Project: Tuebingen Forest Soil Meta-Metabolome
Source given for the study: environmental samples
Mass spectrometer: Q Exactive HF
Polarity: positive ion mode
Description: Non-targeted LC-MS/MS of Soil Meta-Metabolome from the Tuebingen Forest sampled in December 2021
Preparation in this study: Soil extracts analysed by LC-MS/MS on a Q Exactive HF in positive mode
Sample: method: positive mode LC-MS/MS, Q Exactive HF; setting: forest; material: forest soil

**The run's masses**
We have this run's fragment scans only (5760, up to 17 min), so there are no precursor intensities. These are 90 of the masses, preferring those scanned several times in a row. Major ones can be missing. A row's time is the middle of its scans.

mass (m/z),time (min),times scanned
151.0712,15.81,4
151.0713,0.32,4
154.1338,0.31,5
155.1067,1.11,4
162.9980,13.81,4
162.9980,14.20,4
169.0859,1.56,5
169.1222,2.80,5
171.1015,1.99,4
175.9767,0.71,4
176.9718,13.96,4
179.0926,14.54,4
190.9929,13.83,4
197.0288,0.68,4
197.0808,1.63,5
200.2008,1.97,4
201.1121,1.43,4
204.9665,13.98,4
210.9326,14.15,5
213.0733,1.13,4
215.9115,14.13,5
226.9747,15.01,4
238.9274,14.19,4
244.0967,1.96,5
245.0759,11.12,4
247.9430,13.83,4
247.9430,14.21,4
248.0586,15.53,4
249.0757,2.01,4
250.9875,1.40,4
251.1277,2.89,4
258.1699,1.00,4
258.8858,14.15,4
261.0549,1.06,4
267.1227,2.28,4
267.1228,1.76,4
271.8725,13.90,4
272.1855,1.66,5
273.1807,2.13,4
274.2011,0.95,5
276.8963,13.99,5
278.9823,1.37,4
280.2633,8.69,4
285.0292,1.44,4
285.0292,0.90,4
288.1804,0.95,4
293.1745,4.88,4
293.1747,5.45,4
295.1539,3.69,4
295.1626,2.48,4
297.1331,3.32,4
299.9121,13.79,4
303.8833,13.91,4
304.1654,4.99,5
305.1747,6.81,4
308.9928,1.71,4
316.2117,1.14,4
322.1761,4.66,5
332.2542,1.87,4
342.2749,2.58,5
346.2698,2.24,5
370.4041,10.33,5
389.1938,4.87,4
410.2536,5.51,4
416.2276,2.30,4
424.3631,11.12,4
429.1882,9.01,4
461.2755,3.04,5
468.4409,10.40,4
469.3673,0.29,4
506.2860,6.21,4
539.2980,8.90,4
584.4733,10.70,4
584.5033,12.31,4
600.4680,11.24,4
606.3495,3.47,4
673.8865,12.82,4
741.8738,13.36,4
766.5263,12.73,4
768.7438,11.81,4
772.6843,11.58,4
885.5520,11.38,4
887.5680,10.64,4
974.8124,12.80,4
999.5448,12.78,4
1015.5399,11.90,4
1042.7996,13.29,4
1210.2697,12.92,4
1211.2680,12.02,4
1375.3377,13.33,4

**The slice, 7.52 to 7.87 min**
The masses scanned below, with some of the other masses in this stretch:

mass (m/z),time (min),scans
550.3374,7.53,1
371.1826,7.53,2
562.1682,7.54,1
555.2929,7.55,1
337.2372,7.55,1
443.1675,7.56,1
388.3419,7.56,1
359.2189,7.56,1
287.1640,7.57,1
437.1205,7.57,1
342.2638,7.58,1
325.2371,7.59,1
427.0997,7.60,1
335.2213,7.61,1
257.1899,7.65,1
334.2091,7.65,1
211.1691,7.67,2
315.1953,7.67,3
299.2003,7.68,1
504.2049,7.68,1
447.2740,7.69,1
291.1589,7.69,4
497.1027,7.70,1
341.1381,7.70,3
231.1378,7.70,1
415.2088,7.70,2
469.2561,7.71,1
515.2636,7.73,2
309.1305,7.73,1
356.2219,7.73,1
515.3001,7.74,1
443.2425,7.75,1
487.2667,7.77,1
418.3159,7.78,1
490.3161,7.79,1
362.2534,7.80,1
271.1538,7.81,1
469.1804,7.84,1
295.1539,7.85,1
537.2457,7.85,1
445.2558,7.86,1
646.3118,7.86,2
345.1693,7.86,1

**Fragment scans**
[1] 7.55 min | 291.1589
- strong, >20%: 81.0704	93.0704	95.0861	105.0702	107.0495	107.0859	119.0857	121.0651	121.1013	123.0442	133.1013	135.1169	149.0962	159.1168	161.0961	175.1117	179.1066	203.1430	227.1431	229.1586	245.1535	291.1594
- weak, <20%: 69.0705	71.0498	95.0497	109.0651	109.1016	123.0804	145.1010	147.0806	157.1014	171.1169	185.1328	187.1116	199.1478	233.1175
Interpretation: Composition C17H23O4+; not identified further.
Peak formulas, by exact mass: 69.0705 C5H9+; 71.0498 C4H7O+; 81.0704 C6H9+; 93.0704 C7H9+; 95.0497 C6H7O+; 95.0861 C7H11+; 105.0702 C8H9+; 107.0495 C7H7O+; 107.0859 C8H11+; 109.0651 C7H9O+; 109.1016 C8H13+; 119.0857 C9H11+; 121.0651 C8H9O+; 123.0442 C7H7O2+; 135.1169 C10H15+; 157.1014 C12H13+; 161.0961 C11H13O+; 171.1169 C13H15+; 175.1117 C12H15O+; 179.1066 C11H15O2+; 185.1328 C14H17+; 187.1116 C13H15O+; 199.1478 C15H19+ (C2H4O4 lost); 203.1430 C14H19O+ (C3H4O3 lost); 227.1431 C16H19O+ (CH2O2 + H2O lost); 229.1586 C16H21O+ (CH2O3 lost); 233.1175 C14H17O3+ (C3H6O lost); 245.1535 C16H21O2+ (CH2O2 lost); 291.1594 C17H23O4+ (precursor)

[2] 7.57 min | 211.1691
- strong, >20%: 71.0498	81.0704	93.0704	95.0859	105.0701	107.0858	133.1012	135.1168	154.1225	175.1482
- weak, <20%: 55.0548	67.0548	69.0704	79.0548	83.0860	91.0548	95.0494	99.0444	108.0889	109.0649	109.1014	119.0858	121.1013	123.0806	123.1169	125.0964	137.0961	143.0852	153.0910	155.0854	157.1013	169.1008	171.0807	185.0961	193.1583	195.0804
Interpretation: C13H23O2+; most likely C13H22O2 as [M+H]+. No structure assigned.
Ranked candidates for C13H22O2 [M+H]+: CC(=O)CCC=C(C)CCC(=O)C(C)C (in silico): 0.09; C=C1CCC(O)C(C)(C)C1CCC(C)=O: 0.07; 4-(4-hydroxy-2,6,6-trimethylcyclohexen-1-yl)butan-2-one, CC(=O)CCC1=C(C)CC(O)CC1(C)C: 0.04; something else: 0.80
Peak formulas, by exact mass: 55.0548 C4H7+; 67.0548 C5H7+; 69.0704 C5H9+; 71.0498 C4H7O+; 79.0548 C6H7+; 81.0704 C6H9+; 83.0860 C6H11+; 91.0548 C7H7+; 93.0704 C7H9+; 95.0494 C6H7O+; 95.0859 C7H11+; 99.0444 C5H7O2+; 105.0701 C8H9+; 107.0858 C8H11+; 109.0649 C7H9O+; 109.1014 C8H13+; 123.1169 C9H15+ (C4H8O2 lost); 125.0964 C8H13O+ (C5H10O lost); 135.1168 C10H15+ (C3H8O2 lost); 137.0961 C9H13O+ (C4H10O lost); 153.0910 C9H13O2+ (C4H10 lost); 175.1482 C13H19+ (2 H2O lost); 193.1583 C13H21O+ (H2O lost)

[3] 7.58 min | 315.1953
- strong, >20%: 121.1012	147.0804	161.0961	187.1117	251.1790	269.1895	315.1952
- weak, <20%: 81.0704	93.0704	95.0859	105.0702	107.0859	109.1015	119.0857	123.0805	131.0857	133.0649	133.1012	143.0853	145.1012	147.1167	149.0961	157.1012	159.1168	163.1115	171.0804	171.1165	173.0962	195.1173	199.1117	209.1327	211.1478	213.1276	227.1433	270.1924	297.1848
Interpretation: C20H27O3+; most likely C20H26O3 as [M+H]+. No structure assigned. Class: Prenol lipids.
Peak formulas, by exact mass: 81.0704 C6H9+; 93.0704 C7H9+; 95.0859 C7H11+; 105.0702 C8H9+; 107.0859 C8H11+; 109.1015 C8H13+; 119.0857 C9H11+; 133.0649 C9H9O+; 143.0853 C11H11+; 147.1167 C11H15+; 157.1012 C12H13+; 161.0961 C11H13O+; 163.1115 C11H15O+; 171.0804 C12H11O+; 171.1165 C13H15+; 173.0962 C12H13O+; 187.1117 C13H15O+; 195.1173 C15H15+; 199.1117 C14H15O+; 209.1327 C16H17+; 211.1478 C16H19+; 213.1276 C15H17O+; 227.1433 C16H19O+ (C4H8O2 lost); 297.1848 C20H25O2+ (H2O lost); 315.1952 C20H27O3+ (precursor)

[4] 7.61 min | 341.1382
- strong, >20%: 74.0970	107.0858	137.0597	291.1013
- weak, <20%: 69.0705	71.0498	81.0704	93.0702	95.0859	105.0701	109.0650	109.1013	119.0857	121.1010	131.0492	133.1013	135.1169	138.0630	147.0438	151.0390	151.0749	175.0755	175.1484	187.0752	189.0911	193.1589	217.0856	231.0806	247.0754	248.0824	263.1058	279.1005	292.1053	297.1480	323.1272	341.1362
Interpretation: Composition C20H21O5+; not identified further.
Peak formulas, by exact mass: 69.0705 C5H9+; 71.0498 C4H7O+; 81.0704 C6H9+; 93.0702 C7H9+; 95.0859 C7H11+; 105.0701 C8H9+; 107.0858 C8H11+; 109.0650 C7H9O+; 109.1013 C8H13+; 119.0857 C9H11+; 131.0492 C9H7O+; 135.1169 C10H15+; 137.0597 C8H9O2+; 147.0438 C9H7O2+; 151.0390 C8H7O3+; 151.0749 C9H11O2+; 175.0755 C11H11O2+; 187.0752 C12H11O2+; 189.0911 C12H13O2+; 217.0856 C13H13O3+; 231.0806 C17H11O+; 247.0754 C17H11O2+; 291.1013 C19H15O3+; 341.1362 C20H21O5+ (precursor)

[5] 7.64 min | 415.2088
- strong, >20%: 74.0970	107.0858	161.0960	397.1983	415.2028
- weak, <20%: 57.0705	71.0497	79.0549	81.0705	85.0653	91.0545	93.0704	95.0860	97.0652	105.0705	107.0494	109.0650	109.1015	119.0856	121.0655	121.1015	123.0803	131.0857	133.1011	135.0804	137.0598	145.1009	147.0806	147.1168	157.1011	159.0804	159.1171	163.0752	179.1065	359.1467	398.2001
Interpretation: C22H32NaO6+; most likely C22H32O6 as [M+Na]+. No structure assigned.
Peak formulas, by exact mass: 57.0705 C4H9+; 71.0497 C4H7O+; 79.0549 C6H7+; 81.0705 C6H9+; 85.0653 C5H9O+; 91.0545 C7H7+; 93.0704 C7H9+; 95.0860 C7H11+; 97.0652 C6H9O+; 105.0705 C8H9+; 107.0494 C7H7O+; 107.0858 C8H11+; 109.0650 C7H9O+; 109.1015 C8H13+; 119.0856 C9H11+; 121.0655 C8H9O+; 137.0598 C8H9O2+; 147.1168 C11H15+; 157.1011 C12H13+; 159.0804 C11H11O+; 161.0960 C11H13O+; 163.0752 C10H11O2+; 179.1065 C11H15O2+; 359.1467 C18H24NaO6+ (C4H8 lost); 397.1983 C22H30NaO5+ (H2O lost)

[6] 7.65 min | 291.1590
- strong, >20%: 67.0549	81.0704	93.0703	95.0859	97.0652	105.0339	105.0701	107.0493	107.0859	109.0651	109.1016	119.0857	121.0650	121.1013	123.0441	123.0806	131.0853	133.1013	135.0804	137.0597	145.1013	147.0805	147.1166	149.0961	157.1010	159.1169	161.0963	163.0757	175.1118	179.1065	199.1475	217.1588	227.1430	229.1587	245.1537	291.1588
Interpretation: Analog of 7alpha-Hydroxydehydrocostus lactone (C=C1CCC2(O)C(=C)C(=O)OC2C2C(=C)CCC12); mass difference +44.0262, +C2H4O. Formula C17H22O4, [M+H]+. The scaffold is a hypothesis.
Peak formulas, by exact mass: 67.0549 C5H7+; 81.0704 C6H9+; 93.0703 C7H9+; 95.0859 C7H11+; 97.0652 C6H9O+; 105.0701 C8H9+; 107.0859 C8H11+; 109.0651 C7H9O+; 109.1016 C8H13+; 119.0857 C9H11+; 121.0650 C8H9O+; 147.1166 C11H15+; 157.1010 C12H13+; 161.0963 C11H13O+; 175.1118 C12H15O+; 179.1065 C11H15O2+; 217.1588 C15H21O+ (C2H2O3 lost); 227.1430 C16H19O+ (CH2O2 + H2O lost); 245.1537 C16H21O2+ (CH2O2 lost); 291.1588 C17H23O4+ (precursor)

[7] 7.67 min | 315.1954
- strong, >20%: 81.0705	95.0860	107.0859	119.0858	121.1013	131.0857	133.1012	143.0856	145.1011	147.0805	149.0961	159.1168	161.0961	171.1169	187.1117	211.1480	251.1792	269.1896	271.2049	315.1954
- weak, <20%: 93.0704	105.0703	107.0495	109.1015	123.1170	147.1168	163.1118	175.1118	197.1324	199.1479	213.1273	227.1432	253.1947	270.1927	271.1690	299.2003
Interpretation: Composition C20H27O3+; not identified further.
Peak formulas, by exact mass: 81.0705 C6H9+; 93.0704 C7H9+; 95.0860 C7H11+; 105.0703 C8H9+; 107.0495 C7H7O+; 107.0859 C8H11+; 109.1015 C8H13+; 119.0858 C9H11+; 123.1170 C9H15+; 143.0856 C11H11+; 147.1168 C11H15+; 161.0961 C11H13O+; 163.1118 C11H15O+; 171.1169 C13H15+; 175.1118 C12H15O+; 187.1117 C13H15O+; 197.1324 C15H17+; 199.1479 C15H19+; 211.1480 C16H19+; 213.1273 C15H17O+; 227.1432 C16H19O+ (C4H8O2 lost); 251.1792 C19H23+ (CH2O2 + H2O lost); 253.1947 C19H25+ (CH2O3 lost); 271.1690 C18H23O2+ (C2H4O lost); 315.1954 C20H27O3+ (precursor)

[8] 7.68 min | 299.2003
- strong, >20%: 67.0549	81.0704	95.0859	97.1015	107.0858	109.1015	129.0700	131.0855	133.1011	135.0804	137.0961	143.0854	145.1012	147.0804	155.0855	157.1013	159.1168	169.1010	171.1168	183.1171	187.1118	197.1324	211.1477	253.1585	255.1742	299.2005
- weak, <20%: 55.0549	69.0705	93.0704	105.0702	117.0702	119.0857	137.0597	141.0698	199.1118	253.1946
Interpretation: Composition C20H27O2+; not identified further.
Peak formulas, by exact mass: 55.0549 C4H7+; 67.0549 C5H7+; 69.0705 C5H9+; 81.0704 C6H9+; 93.0704 C7H9+; 95.0859 C7H11+; 97.1015 C7H13+; 105.0702 C8H9+; 107.0858 C8H11+; 109.1015 C8H13+; 117.0702 C9H9+; 119.0857 C9H11+; 129.0700 C10H9+; 137.0597 C8H9O2+; 137.0961 C9H13O+; 141.0698 C11H9+; 143.0854 C11H11+; 155.0855 C12H11+; 157.1013 C12H13+; 169.1010 C13H13+; 171.1168 C13H15+; 183.1171 C14H15+; 187.1118 C13H15O+; 197.1324 C15H17+; 199.1118 C14H15O+; 211.1477 C16H19+ (C4H8O2 lost); 253.1585 C18H21O+ (C2H6O lost); 255.1742 C18H23O+ (C2H4O lost); 299.2005 C20H27O2+ (precursor)

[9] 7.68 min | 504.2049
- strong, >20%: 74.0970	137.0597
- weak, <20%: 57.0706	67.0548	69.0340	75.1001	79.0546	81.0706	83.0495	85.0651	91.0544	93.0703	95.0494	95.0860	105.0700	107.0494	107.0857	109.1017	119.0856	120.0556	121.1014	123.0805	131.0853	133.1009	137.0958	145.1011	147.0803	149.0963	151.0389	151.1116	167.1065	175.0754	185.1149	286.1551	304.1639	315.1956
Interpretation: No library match. No confident formula. Small ions: 151.0389 C8H7O3+, 120.0556 C6H6N3+, 109.1017 C8H13+, 107.0857 C8H11+, 107.0494 C7H7O+, 95.0860 C7H11+, 93.0703 C7H9+, 74.0970 C4H12N+, 69.0340 C4H5O+.

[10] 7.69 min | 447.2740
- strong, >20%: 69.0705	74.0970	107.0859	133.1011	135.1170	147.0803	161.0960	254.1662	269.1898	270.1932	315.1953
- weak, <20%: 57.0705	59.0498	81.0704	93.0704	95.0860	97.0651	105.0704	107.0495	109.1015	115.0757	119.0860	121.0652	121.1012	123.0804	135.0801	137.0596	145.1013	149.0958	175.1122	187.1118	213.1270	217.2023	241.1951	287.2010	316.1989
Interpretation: C26H39O6+; most likely C26H38O6 as [M+H]+. No structure assigned.
Peak formulas, by exact mass: 57.0705 C4H9+; 59.0498 C3H7O+; 69.0705 C5H9+; 81.0704 C6H9+; 93.0704 C7H9+; 95.0860 C7H11+; 97.0651 C6H9O+; 105.0704 C8H9+; 107.0495 C7H7O+; 107.0859 C8H11+; 109.1015 C8H13+; 115.0757 C6H11O2+; 119.0860 C9H11+; 121.0652 C8H9O+; 135.1170 C10H15+; 137.0596 C8H9O2+; 161.0960 C11H13O+; 175.1122 C12H15O+; 187.1118 C13H15O+; 213.1270 C15H17O+; 241.1951 C18H25+; 254.1662 C18H22O+•; 269.1898 C19H25O+; 287.2010 C19H27O2+; 315.1953 C20H27O3+

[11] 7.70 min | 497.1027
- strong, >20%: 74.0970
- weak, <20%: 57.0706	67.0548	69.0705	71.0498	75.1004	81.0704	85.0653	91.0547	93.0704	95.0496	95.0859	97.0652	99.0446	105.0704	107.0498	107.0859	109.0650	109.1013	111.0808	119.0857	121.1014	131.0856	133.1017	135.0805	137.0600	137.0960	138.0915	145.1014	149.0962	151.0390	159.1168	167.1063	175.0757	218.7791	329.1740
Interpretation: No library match. Ranked ion formulas (unconfirmed): C20H21N2O13+ 0.16. Small ions: 119.0857 C9H11+, 109.1013 C8H13+, 107.0859 C8H11+, 95.0859 C7H11+, 93.0704 C7H9+, 81.0704 C6H9+, 74.0970 C4H12N+.

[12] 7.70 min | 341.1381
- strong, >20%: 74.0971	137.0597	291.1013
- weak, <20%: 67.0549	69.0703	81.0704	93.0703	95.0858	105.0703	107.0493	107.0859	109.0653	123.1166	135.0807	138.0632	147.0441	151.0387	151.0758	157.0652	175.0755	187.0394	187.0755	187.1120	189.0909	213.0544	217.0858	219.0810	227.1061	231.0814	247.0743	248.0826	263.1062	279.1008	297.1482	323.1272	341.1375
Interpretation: Composition C20H21O5+; not identified further.
Peak formulas, by exact mass: 67.0549 C5H7+; 69.0703 C5H9+; 81.0704 C6H9+; 93.0703 C7H9+; 95.0858 C7H11+; 105.0703 C8H9+; 107.0493 C7H7O+; 107.0859 C8H11+; 109.0653 C7H9O+; 123.1166 C9H15+; 137.0597 C8H9O2+; 147.0441 C9H7O2+; 151.0387 C8H7O3+; 151.0758 C9H11O2+; 157.0652 C11H9O+; 175.0755 C11H11O2+; 187.0394 C11H7O3+; 187.0755 C12H11O2+; 187.1120 C13H15O+; 189.0909 C12H13O2+; 213.0544 C13H9O3+; 217.0858 C13H13O3+; 219.0810 C16H11O+; 231.0814 C17H11O+; 291.1013 C19H15O3+; 297.1482 C19H21O3+ (CO2 lost); 341.1375 C20H21O5+ (precursor)

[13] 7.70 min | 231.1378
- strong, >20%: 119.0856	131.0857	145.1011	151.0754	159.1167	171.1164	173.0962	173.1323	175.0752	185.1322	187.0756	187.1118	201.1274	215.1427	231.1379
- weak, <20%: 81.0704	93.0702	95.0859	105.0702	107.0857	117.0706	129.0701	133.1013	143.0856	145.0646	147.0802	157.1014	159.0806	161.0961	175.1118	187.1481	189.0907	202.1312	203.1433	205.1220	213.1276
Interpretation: Composition C15H19O2+; not identified further.
Peak formulas, by exact mass: 81.0704 C6H9+; 93.0702 C7H9+; 95.0859 C7H11+; 105.0702 C8H9+; 107.0857 C8H11+; 117.0706 C9H9+; 119.0856 C9H11+; 129.0701 C10H9+; 143.0856 C11H11+ (C4H8O2 lost); 145.0646 C10H9O+ (C5H10O lost); 151.0754 C9H11O2+ (C6H8 lost); 157.1014 C12H13+ (C3H6O2 lost); 159.0806 C11H11O+ (C4H8O lost); 161.0961 C11H13O+ (C4H6O lost); 171.1164 C13H15+ (C2H4O2 lost); 173.0962 C12H13O+ (C3H6O lost); 173.1323 C13H17+ (C2H2O2 lost); 175.0752 C11H11O2+ (C4H8 lost); 175.1118 C12H15O+ (C3H4O lost); 185.1322 C14H17+ (CH2O2 lost); 187.0756 C12H11O2+ (C3H8 lost); 187.1118 C13H15O+ (C2H4O lost); 187.1481 C14H19+ (CO2 lost); 189.0907 C12H13O2+ (C3H6 lost); 201.1274 C14H17O+ (CH2O lost); 203.1433 C14H19O+ (CO lost); 205.1220 C13H17O2+ (C2H2 lost); 213.1276 C15H17O+ (H2O lost); 231.1379 C15H19O2+ (precursor)

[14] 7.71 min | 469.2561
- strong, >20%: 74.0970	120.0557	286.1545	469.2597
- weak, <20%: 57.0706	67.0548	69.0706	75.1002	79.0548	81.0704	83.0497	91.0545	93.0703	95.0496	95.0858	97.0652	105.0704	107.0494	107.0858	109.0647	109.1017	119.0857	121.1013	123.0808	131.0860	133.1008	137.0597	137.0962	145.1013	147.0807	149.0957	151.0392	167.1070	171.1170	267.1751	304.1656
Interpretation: Elutes with scan 10, and together they fit one molecule, C26H38O6, as [M+H]+ there and [M+Na]+ here. That would make the ion C26H38NaO6+.
Peak formulas, by exact mass: 57.0706 C4H9+; 67.0548 C5H7+; 69.0706 C5H9+; 79.0548 C6H7+; 81.0704 C6H9+; 91.0545 C7H7+; 93.0703 C7H9+; 95.0496 C6H7O+; 95.0858 C7H11+; 105.0704 C8H9+; 107.0494 C7H7O+; 107.0858 C8H11+; 109.0647 C7H9O+; 109.1017 C8H13+; 119.0857 C9H11+; 137.0597 C8H9O2+; 151.0392 C8H7O3+; 167.1070 C10H15O2+; 171.1170 C13H15+; 286.1545 C16H23NaO3+•; 304.1656 C16H25NaO4+•; 469.2597 C26H38NaO6+ (precursor)

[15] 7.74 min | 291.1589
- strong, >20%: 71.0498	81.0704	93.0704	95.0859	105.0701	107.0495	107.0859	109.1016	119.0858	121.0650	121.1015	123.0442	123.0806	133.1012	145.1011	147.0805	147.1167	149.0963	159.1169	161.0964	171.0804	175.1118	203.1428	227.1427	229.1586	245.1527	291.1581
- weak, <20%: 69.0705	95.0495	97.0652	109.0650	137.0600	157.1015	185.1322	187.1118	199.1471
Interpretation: Composition C17H23O4+; not identified further.
Peak formulas, by exact mass: 69.0705 C5H9+; 71.0498 C4H7O+; 81.0704 C6H9+; 93.0704 C7H9+; 95.0495 C6H7O+; 95.0859 C7H11+; 97.0652 C6H9O+; 105.0701 C8H9+; 107.0495 C7H7O+; 107.0859 C8H11+; 109.0650 C7H9O+; 109.1016 C8H13+; 119.0858 C9H11+; 121.0650 C8H9O+; 123.0442 C7H7O2+; 137.0600 C8H9O2+; 147.1167 C11H15+; 157.1015 C12H13+; 161.0964 C11H13O+; 171.0804 C12H11O+; 175.1118 C12H15O+; 185.1322 C14H17+; 187.1118 C13H15O+; 203.1428 C14H19O+ (C3H4O3 lost); 227.1427 C16H19O+ (CH2O2 + H2O lost); 229.1586 C16H21O+ (CH2O3 lost); 291.1581 C17H23O4+ (precursor)

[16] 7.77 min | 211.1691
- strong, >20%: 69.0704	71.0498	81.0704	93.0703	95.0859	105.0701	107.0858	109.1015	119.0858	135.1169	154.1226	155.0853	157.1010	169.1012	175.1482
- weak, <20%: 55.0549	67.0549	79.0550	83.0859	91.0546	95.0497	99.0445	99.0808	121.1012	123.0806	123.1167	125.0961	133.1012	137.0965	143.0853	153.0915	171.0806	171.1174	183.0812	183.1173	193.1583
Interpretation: Composition C13H23O2+; not identified further.
Peak formulas, by exact mass: 55.0549 C4H7+; 67.0549 C5H7+; 69.0704 C5H9+; 71.0498 C4H7O+; 79.0550 C6H7+; 81.0704 C6H9+; 83.0859 C6H11+; 91.0546 C7H7+; 93.0703 C7H9+; 95.0497 C6H7O+; 95.0859 C7H11+; 99.0445 C5H7O2+; 99.0808 C6H11O+; 105.0701 C8H9+; 107.0858 C8H11+; 109.1015 C8H13+; 123.1167 C9H15+ (C4H8O2 lost); 125.0961 C8H13O+ (C5H10O lost); 135.1169 C10H15+ (C3H8O2 lost); 137.0965 C9H13O+ (C4H10O lost); 153.0915 C9H13O2+ (C4H10 lost); 175.1482 C13H19+ (2 H2O lost); 193.1583 C13H21O+ (H2O lost)

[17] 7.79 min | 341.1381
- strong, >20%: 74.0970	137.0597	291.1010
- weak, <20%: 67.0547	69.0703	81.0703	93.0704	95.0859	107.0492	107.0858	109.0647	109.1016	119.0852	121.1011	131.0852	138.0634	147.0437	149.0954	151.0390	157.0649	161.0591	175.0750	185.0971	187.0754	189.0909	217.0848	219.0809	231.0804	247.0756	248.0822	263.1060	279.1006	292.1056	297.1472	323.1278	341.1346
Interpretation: Composition C20H21O5+; not identified further.
Ranked candidates: pinoresinol, COc1cc(C2OCC3C(c4ccc(O)c(OC)c4)OCC23)ccc1O as [M+H-H2O]+: 0.23; COc1cc(C2OCC3C(c4ccc5c(c4)CO5)OCC23)ccc1O as [M+H]+: 0.03; something else: 0.74
Peak formulas, by exact mass: 67.0547 C5H7+; 69.0703 C5H9+; 81.0703 C6H9+; 93.0704 C7H9+; 95.0859 C7H11+; 107.0492 C7H7O+; 107.0858 C8H11+; 109.0647 C7H9O+; 109.1016 C8H13+; 119.0852 C9H11+; 137.0597 C8H9O2+; 147.0437 C9H7O2+; 151.0390 C8H7O3+; 157.0649 C11H9O+; 161.0591 C10H9O2+; 175.0750 C11H11O2+; 185.0971 C13H13O+; 187.0754 C12H11O2+; 189.0909 C12H13O2+; 219.0809 C16H11O+; 231.0804 C17H11O+; 247.0756 C17H11O2+; 323.1278 C20H19O4+ (H2O lost)

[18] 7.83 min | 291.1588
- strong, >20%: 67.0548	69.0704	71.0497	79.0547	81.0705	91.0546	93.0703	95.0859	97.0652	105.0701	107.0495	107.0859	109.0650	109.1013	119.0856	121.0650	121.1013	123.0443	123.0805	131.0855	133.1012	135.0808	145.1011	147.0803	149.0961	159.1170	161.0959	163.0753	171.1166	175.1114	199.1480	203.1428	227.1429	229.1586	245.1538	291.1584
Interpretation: Composition C17H23O4+; not identified further.
Peak formulas, by exact mass: 67.0548 C5H7+; 69.0704 C5H9+; 71.0497 C4H7O+; 79.0547 C6H7+; 81.0705 C6H9+; 91.0546 C7H7+; 93.0703 C7H9+; 95.0859 C7H11+; 97.0652 C6H9O+; 105.0701 C8H9+; 107.0495 C7H7O+; 107.0859 C8H11+; 109.0650 C7H9O+; 109.1013 C8H13+; 119.0856 C9H11+; 121.0650 C8H9O+; 123.0443 C7H7O2+; 161.0959 C11H13O+; 163.0753 C10H11O2+; 171.1166 C13H15+; 175.1114 C12H15O+; 199.1480 C15H19+ (C2H4O4 lost); 203.1428 C14H19O+ (C3H4O3 lost); 227.1429 C16H19O+ (CH2O2 + H2O lost); 229.1586 C16H21O+ (CH2O3 lost); 245.1538 C16H21O2+ (CH2O2 lost); 291.1584 C17H23O4+ (precursor)

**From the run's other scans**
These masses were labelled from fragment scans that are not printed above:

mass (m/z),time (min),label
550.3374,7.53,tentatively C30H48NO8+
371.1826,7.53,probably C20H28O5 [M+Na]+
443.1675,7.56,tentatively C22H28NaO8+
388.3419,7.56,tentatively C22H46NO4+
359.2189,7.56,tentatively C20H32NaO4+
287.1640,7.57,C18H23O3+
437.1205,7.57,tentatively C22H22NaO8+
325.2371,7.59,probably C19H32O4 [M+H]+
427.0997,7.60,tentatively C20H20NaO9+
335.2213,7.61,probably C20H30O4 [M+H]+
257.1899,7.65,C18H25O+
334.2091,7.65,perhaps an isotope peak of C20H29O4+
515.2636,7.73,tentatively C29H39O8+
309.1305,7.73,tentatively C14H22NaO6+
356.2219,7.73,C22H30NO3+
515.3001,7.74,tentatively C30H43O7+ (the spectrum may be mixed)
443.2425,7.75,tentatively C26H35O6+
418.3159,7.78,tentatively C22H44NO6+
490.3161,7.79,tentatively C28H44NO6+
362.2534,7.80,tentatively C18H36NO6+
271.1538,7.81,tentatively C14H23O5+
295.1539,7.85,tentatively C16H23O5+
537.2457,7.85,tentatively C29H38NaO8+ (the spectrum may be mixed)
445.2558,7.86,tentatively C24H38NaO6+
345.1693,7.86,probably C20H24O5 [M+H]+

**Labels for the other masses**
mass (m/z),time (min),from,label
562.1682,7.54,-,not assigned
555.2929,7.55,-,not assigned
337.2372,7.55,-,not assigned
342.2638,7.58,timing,probably [M+NH4]+ of the molecule that gives 325.2371 (C19H32O4)
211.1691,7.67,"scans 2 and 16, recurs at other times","probably C13H22O2 [M+H]+ (perhaps background, or a peak's tail)"
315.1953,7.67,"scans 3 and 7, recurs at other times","probably C20H26O3 [M+H]+ (perhaps background, or a peak's tail)"
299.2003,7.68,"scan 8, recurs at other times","C20H27O2+ (perhaps background, or a peak's tail)"
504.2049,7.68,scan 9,not assigned
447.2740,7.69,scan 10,probably C26H38O6 [M+H]+
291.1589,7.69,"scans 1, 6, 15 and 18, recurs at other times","probably C17H22O4 [M+H]+ (perhaps background, or a peak's tail)"
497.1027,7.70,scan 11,not assigned
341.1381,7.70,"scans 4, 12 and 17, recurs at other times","C20H21O5+ (perhaps background, or a peak's tail)"
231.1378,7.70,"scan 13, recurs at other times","C15H19O2+ (perhaps background, or a peak's tail)"
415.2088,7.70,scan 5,probably C22H32O6 [M+Na]+
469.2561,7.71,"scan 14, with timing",probably [M+Na]+ of the molecule that gives 447.2740 (C26H38O6)
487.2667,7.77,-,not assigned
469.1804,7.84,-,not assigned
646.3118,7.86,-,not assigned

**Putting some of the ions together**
- At 7.59 min, 2 masses probably come from one molecule, C19H32O4: 325.2371 [M+H]+ and 342.2638 [M+NH4]+.
- At 7.69 min, 2 masses probably come from one molecule, C26H38O6: 447.2740 [M+H]+ and 469.2561 [M+Na]+.